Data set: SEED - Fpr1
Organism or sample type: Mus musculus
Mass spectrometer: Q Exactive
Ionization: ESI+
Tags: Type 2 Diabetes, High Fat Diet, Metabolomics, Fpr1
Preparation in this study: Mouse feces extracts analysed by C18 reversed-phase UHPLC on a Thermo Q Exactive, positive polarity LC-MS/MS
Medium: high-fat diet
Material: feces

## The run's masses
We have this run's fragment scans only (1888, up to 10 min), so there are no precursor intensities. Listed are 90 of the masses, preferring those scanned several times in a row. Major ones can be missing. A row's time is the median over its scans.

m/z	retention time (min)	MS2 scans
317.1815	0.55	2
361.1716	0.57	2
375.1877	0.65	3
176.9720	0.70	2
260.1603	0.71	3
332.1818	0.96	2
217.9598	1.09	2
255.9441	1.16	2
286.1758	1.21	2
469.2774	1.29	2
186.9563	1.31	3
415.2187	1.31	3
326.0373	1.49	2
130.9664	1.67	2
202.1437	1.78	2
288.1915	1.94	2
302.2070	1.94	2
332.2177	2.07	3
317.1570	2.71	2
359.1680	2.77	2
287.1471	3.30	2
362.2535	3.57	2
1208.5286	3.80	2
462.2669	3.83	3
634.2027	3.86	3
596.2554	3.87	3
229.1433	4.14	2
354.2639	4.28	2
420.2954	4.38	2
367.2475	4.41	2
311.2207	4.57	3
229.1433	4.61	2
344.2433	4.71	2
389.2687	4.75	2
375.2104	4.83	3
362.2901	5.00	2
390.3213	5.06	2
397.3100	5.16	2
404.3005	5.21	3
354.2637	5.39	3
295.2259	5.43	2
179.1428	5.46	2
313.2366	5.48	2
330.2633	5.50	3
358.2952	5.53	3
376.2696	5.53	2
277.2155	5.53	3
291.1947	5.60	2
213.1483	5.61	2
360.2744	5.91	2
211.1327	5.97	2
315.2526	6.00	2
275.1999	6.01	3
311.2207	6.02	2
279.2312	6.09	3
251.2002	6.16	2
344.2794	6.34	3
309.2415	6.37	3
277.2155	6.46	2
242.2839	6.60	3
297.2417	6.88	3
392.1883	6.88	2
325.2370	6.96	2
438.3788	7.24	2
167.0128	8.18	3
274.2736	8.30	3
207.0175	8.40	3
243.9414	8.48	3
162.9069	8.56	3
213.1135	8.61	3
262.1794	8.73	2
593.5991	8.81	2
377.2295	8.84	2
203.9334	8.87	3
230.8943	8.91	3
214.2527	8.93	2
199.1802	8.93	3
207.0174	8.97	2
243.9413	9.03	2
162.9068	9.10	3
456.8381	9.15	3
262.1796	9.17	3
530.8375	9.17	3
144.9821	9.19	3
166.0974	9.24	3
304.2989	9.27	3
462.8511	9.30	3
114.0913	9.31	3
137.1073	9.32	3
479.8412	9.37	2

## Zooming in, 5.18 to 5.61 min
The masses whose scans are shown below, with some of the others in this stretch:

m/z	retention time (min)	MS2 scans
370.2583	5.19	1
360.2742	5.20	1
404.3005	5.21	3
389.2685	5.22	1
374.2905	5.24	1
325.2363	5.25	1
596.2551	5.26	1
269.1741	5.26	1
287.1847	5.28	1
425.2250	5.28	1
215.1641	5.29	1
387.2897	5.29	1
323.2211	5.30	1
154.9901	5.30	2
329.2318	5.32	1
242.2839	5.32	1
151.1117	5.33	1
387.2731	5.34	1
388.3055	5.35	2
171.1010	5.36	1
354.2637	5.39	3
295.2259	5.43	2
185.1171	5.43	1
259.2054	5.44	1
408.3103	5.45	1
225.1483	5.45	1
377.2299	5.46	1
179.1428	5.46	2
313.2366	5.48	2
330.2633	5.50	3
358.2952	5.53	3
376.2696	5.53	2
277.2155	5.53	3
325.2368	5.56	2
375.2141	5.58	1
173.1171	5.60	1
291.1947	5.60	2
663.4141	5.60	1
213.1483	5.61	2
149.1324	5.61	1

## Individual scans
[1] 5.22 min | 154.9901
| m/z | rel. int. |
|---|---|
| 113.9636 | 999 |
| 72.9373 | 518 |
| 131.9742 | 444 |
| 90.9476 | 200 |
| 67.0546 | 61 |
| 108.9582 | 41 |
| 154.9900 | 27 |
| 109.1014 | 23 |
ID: Likely inorganic or metal-containing ion.

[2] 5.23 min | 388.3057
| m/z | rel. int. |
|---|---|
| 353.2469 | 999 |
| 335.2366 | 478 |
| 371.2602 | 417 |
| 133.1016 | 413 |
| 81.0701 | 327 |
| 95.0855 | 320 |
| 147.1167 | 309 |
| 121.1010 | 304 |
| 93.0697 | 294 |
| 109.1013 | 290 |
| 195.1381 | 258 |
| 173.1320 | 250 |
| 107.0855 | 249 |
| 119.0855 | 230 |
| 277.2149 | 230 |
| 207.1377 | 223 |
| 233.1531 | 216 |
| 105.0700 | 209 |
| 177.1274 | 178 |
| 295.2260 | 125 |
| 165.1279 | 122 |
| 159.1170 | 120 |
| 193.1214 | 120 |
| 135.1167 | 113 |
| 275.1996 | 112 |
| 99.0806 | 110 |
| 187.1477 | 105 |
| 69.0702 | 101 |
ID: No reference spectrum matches. Formula: undetermined. Fragments with one fitting formula: 147.1167 C11H15+, 133.1016 C10H13+, 121.1010 C9H13+, 95.0855 C7H11+, 81.0701 C6H9+.

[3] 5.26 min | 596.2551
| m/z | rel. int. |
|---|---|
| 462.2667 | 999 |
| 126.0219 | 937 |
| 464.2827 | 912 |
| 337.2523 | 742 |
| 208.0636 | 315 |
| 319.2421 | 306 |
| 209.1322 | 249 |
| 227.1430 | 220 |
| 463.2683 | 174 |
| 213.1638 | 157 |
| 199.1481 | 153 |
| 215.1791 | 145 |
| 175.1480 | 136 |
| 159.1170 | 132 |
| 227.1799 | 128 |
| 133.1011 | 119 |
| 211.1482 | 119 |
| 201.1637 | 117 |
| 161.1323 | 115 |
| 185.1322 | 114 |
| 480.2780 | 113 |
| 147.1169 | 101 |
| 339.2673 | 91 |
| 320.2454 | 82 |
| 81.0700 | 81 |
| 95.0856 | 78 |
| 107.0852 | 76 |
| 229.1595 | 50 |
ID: Fragment formulas: 337.2523 C24H33O+, 126.0219 C2H8NO3S+. Tentatively 3-Sulfocholyltaurine, CC(CCC(=O)NCCS(=O)(=O)O)C1CCC2C3C(O)CC4CC(OS(=O)(=O)O)CCC4(C)C3CC(O)C12C or a related isomer (C26H45NO10S2, [M+H]+).
Candidates for C26H45NO10S2 [M+H]+, with the chance of each: 3-Sulfocholyltaurine, CC(CCC(=O)NCCS(=O)(=O)O)C1CCC2C3C(O)CC4CC(OS(=O)(=O)O)CCC4(C)C3CC(O)C12C (17%); CC(CCC(=O)NCCS(=O)(=O)O)C1CCC2C3C(OS(=O)(=O)O)CC4CC(O)CCC4(C)C3CC(O)C12C (9%); CC(CCC(=O)NCCS(=O)(=O)O)C1CCC2C3C(OS(=O)(=O)O)C(O)C4CC(O)CCC4(C)C3CCC12C (5%); not listed (69%)

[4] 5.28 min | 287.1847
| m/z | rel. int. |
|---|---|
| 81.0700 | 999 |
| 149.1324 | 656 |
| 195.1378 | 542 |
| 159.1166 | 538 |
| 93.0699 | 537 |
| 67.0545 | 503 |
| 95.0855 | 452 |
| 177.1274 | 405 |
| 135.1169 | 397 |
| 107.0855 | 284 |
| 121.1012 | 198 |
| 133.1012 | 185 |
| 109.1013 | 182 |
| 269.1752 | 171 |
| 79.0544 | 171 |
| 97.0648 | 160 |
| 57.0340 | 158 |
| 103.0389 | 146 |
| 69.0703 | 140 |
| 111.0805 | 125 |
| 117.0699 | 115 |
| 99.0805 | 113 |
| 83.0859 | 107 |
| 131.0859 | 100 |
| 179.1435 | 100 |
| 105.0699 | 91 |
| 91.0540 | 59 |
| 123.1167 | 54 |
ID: Assigned product ions: 195.1378 C12H19O2+, 159.1166 C12H15+, 149.1324 C11H17+, 93.0699 C7H9+, 81.0700 C6H9+, 67.0545 C5H7+. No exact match. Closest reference: Dodecanedioic acid, O=C(O)CCCCCCCCCCC(=O)O ([M+H]+ 231.1591), shifted by +56.0262 (+C3H4O). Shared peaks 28, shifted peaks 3. Likely C15H26O5, observed as [M+H]+. The scaffold is a hypothesis.

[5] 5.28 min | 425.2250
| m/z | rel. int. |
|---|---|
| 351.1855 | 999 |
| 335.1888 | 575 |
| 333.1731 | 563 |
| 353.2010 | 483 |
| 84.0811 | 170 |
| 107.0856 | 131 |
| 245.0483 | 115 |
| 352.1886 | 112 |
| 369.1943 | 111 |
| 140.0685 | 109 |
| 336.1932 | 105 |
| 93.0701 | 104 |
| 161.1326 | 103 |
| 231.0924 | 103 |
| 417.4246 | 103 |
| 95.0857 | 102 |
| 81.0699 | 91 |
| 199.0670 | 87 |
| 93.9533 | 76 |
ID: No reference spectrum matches. Formula: undetermined. Fragments with one fitting formula: 161.1326 C12H17+, 107.0856 C8H11+, 95.0857 C7H11+, 93.0701 C7H9+, 84.0811 C5H10N+. Possible markers: 84.0811 (lysine or pipecolate immonium).

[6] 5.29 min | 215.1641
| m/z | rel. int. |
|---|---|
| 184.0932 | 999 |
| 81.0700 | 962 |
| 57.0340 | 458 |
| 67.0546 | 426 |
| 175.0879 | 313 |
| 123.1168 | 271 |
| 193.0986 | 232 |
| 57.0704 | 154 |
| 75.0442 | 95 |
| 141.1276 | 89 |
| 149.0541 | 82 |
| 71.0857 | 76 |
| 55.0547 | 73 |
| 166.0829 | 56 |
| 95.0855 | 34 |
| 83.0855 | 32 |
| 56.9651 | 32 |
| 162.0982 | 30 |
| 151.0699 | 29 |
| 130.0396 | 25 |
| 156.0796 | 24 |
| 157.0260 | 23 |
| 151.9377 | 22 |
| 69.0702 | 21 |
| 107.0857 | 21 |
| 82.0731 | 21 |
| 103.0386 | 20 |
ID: Peaks explained: 123.1168 C9H15+, 81.0700 C6H9+, 75.0442 C3H7O2+, 67.0546 C5H7+, 57.0704 C4H9+, 57.0340 C3H5O+. Best ion formula, uncertain: C12H23O3+.

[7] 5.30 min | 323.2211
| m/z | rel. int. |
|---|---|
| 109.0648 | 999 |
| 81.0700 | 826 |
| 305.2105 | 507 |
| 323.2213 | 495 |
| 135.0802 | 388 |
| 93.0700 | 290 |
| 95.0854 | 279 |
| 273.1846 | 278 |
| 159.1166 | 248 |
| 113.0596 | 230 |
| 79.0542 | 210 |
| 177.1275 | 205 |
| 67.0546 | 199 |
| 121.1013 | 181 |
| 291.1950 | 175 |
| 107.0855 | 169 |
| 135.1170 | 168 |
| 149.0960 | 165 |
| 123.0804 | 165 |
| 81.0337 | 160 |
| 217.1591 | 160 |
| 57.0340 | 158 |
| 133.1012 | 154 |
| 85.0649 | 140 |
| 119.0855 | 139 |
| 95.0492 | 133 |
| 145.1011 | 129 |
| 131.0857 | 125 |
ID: Fragment formulas: 305.2105 C19H29O3+, 109.0648 C7H9O+, 81.0700 C6H9+. The ion is C19H31O4+.

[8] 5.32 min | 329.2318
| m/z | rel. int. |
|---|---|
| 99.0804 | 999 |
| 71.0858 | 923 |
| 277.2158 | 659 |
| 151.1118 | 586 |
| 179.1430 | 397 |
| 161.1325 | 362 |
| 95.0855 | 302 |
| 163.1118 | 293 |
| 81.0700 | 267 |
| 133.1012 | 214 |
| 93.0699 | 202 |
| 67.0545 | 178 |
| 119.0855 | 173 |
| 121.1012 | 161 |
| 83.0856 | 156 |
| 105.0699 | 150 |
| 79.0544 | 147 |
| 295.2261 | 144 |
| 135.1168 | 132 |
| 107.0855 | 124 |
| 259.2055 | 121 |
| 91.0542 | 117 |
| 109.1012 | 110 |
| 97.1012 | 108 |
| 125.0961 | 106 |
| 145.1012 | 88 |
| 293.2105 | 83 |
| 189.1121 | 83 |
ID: Likely formula C18H32O5 ([M+H]+, ion C18H33O5+).

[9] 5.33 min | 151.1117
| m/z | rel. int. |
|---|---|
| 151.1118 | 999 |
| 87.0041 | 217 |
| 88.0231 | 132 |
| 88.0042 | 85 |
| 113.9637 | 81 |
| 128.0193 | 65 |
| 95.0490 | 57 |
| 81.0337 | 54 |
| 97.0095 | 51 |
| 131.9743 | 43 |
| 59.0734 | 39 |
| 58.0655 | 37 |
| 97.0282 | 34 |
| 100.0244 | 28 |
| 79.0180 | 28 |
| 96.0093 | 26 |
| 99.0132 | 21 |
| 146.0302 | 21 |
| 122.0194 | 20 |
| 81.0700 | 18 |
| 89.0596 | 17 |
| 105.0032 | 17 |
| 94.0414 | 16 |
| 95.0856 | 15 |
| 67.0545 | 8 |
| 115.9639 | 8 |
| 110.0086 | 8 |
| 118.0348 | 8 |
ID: Fragment formulas: 95.0856 C7H11+, 95.0490 C6H7O+, 81.0700 C6H9+, 81.0337 C5H5O+, 79.0180 C5H3O+. Best ion formula, uncertain: C10H15O+.

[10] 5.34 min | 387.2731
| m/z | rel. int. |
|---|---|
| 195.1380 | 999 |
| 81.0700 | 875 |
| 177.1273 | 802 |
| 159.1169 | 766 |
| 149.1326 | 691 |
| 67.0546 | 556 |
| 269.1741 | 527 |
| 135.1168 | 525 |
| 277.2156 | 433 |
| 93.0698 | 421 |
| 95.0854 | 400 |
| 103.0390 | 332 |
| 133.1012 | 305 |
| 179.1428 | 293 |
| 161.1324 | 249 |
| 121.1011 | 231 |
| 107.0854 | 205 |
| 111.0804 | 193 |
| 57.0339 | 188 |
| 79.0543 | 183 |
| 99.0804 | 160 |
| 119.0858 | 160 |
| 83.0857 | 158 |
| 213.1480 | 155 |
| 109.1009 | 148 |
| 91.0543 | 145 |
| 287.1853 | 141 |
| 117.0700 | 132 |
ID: Likely formula C21H38O6 ([M+H]+, ion C21H39O6+).

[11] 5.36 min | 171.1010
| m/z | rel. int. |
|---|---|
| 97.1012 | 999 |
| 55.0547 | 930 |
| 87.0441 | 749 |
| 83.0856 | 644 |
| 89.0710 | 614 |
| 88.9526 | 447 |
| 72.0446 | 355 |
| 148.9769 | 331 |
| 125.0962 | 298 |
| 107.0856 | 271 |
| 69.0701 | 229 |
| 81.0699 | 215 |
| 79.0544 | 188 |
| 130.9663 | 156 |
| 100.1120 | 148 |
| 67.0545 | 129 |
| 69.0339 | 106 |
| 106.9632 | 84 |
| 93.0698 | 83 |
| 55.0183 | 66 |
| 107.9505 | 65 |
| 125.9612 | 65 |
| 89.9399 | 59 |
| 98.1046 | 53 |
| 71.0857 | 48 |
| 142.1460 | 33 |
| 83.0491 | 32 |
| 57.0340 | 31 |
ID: Peaks explained: 97.1012 C7H13+, 55.0547 C4H7+. The ion is C9H15O3+.

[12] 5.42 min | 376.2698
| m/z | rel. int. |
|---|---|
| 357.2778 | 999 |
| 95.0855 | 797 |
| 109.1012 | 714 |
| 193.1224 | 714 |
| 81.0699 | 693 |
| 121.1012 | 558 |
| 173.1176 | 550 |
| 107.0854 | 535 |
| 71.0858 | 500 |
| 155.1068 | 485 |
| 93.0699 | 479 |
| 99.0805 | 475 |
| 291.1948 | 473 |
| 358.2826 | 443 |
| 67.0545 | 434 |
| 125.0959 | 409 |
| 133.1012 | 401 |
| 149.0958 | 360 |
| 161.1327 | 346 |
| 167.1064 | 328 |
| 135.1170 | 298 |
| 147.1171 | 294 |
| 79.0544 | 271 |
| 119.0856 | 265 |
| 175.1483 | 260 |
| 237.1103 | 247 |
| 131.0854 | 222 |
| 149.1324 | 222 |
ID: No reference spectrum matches. Formula: undetermined. Fragments with one fitting formula: 173.1176 C9H17O3+, 121.1012 C9H13+, 109.1012 C8H13+, 95.0855 C7H11+, 81.0699 C6H9+.

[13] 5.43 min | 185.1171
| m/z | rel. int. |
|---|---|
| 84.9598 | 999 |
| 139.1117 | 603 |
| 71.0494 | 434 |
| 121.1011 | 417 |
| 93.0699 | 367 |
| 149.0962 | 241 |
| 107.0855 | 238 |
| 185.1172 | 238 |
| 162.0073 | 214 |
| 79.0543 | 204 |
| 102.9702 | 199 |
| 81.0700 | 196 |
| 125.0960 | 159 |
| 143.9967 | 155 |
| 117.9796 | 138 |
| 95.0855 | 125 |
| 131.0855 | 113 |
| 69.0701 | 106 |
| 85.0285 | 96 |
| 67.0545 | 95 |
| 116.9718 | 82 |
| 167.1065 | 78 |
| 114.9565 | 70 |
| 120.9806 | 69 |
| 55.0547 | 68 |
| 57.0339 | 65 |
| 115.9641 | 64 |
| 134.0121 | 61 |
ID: Likely formula C10H16O3 ([M+H]+, ion C10H17O3+).

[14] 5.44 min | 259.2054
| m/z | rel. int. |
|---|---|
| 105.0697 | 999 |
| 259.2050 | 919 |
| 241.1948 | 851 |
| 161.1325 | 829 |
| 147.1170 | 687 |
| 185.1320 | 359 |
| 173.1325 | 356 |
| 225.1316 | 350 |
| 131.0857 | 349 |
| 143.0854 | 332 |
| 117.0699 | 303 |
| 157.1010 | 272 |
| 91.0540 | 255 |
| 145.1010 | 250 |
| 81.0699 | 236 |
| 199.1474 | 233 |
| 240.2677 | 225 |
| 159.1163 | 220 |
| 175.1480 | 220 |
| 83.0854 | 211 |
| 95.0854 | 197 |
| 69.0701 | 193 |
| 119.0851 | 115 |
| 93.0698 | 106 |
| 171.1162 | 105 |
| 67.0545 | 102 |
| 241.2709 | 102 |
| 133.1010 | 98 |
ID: Assigned product ions: 241.1948 C18H25+, 161.1325 C12H17+, 147.1170 C11H15+, 105.0697 C8H9+. The ion is C18H27O+. Class: Fatty Acyls.

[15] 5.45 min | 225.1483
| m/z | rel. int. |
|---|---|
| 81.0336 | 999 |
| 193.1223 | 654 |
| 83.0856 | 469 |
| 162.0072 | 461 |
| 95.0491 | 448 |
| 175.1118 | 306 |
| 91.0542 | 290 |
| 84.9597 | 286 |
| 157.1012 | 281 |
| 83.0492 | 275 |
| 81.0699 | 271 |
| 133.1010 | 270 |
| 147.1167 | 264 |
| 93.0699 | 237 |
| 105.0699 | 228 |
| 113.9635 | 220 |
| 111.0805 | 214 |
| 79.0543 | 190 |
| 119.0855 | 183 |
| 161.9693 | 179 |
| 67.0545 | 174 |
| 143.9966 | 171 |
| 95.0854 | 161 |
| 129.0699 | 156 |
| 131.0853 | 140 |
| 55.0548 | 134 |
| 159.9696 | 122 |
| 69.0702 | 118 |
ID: Fragments: 193.1223 C12H17O2+, 83.0856 C6H11+, 81.0336 C5H5O+. Likely formula C13H20O3 ([M+H]+, ion C13H21O3+).
Candidates for C13H20O3 [M+H]+, with the chance of each: methyl 8-(furan-2-yl)octanoate, COC(=O)CCCCCCCc1ccco1 (18%); not listed (82%)

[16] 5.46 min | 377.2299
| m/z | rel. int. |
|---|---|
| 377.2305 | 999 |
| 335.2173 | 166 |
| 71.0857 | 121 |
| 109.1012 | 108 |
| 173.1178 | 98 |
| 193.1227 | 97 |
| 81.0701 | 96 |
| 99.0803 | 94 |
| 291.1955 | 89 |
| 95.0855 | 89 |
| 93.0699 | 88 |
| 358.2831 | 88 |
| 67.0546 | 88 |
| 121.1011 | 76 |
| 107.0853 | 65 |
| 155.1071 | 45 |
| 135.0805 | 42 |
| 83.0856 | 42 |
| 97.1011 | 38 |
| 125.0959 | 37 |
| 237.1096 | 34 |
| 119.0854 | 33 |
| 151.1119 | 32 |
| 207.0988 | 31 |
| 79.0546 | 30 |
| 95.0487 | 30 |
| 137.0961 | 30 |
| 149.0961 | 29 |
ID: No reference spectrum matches. Formula: undetermined. Fragments with one fitting formula: 173.1178 C9H17O3+, 109.1012 C8H13+, 95.0855 C7H11+, 81.0701 C6H9+, 71.0857 C5H11+.

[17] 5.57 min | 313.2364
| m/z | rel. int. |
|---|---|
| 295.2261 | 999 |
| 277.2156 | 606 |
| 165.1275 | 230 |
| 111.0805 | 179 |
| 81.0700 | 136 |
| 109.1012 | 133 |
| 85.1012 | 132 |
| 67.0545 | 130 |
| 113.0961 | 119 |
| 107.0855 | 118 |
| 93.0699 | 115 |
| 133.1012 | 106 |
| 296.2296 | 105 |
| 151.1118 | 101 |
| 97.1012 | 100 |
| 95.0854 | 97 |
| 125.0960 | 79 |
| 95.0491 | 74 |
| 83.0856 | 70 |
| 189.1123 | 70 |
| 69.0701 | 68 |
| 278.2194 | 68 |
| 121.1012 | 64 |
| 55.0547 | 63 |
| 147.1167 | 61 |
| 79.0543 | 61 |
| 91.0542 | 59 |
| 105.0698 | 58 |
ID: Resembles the [M+H-H2O]+ spectrum of FA 18:2;O3 (m/z 311.2217); the precursor differs by +H2. (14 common, 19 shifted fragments) Ion formula C18H33O4+. The scaffold is a hypothesis.

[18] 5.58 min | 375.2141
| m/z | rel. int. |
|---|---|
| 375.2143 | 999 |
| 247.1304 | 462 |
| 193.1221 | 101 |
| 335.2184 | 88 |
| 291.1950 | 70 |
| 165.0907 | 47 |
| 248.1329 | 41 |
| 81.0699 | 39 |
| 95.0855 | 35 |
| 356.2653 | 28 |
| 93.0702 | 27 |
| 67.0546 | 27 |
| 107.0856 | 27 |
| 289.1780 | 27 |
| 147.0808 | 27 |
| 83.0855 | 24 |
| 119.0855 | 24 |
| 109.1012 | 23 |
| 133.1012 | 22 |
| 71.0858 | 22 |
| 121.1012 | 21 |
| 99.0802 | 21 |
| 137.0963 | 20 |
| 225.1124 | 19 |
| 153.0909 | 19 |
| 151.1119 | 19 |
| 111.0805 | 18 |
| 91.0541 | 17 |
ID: Peaks explained: 291.1950 C18H27O3+, 247.1304 C13H20NaO3+, 193.1221 C12H17O2+, 165.0907 C10H13O2+, 95.0855 C7H11+, 81.0699 C6H9+. Likely formula C20H32O5 ([M+Na]+, ion C20H32NaO5+).

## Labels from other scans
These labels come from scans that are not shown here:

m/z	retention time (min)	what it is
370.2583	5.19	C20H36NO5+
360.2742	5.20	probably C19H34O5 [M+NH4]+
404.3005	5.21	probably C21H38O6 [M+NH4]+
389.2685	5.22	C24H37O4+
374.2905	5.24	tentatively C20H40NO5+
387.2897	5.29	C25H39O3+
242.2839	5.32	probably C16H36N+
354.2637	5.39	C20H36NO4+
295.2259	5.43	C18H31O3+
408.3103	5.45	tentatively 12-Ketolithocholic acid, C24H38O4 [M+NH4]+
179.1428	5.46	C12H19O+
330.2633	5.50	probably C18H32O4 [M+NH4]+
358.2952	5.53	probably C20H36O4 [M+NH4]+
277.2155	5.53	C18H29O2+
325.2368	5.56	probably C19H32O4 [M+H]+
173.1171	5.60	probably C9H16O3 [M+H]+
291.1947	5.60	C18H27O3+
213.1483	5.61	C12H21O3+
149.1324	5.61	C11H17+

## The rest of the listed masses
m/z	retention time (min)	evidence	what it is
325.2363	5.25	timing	probably [M+H-H2O]+ of the molecule that gives 360.2742 (C19H34O5)
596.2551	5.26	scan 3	tentatively 3-Sulfocholyltaurine or an isomer, C26H45NO10S2 [M+H]+
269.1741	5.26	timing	probably [M+H-H2O]+ of the molecule that gives 287.1847 (C15H26O5)
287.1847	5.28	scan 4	probably C15H26O5 [M+H]+
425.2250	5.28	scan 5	no label
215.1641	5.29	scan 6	tentatively C12H23O3+
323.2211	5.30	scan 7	C19H31O4+
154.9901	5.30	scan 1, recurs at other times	probably an inorganic or metal-containing ion (perhaps background, or a peak's tail)
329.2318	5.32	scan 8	probably C18H32O5 [M+H]+
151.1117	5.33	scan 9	tentatively C10H15O+
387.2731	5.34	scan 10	probably C21H38O6 [M+H]+
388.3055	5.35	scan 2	no label
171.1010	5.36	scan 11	C9H15O3+
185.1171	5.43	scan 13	probably C10H16O3 [M+H]+
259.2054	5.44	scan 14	C18H27O+
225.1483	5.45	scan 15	probably C13H20O3 [M+H]+
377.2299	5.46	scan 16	no label
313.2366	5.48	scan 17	C18H33O4+
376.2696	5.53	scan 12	no label
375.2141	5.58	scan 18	probably C20H32O5 [M+Na]+
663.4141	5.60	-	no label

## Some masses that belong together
- At 5.20 min, 2 masses probably come from one molecule, C19H34O5: 360.2742 [M+NH4]+ and 325.2363 [M+H-H2O]+.
- At 5.28 min, 2 masses probably come from one molecule, C15H26O5: 287.1847 [M+H]+ and 269.1741 [M+H-H2O]+.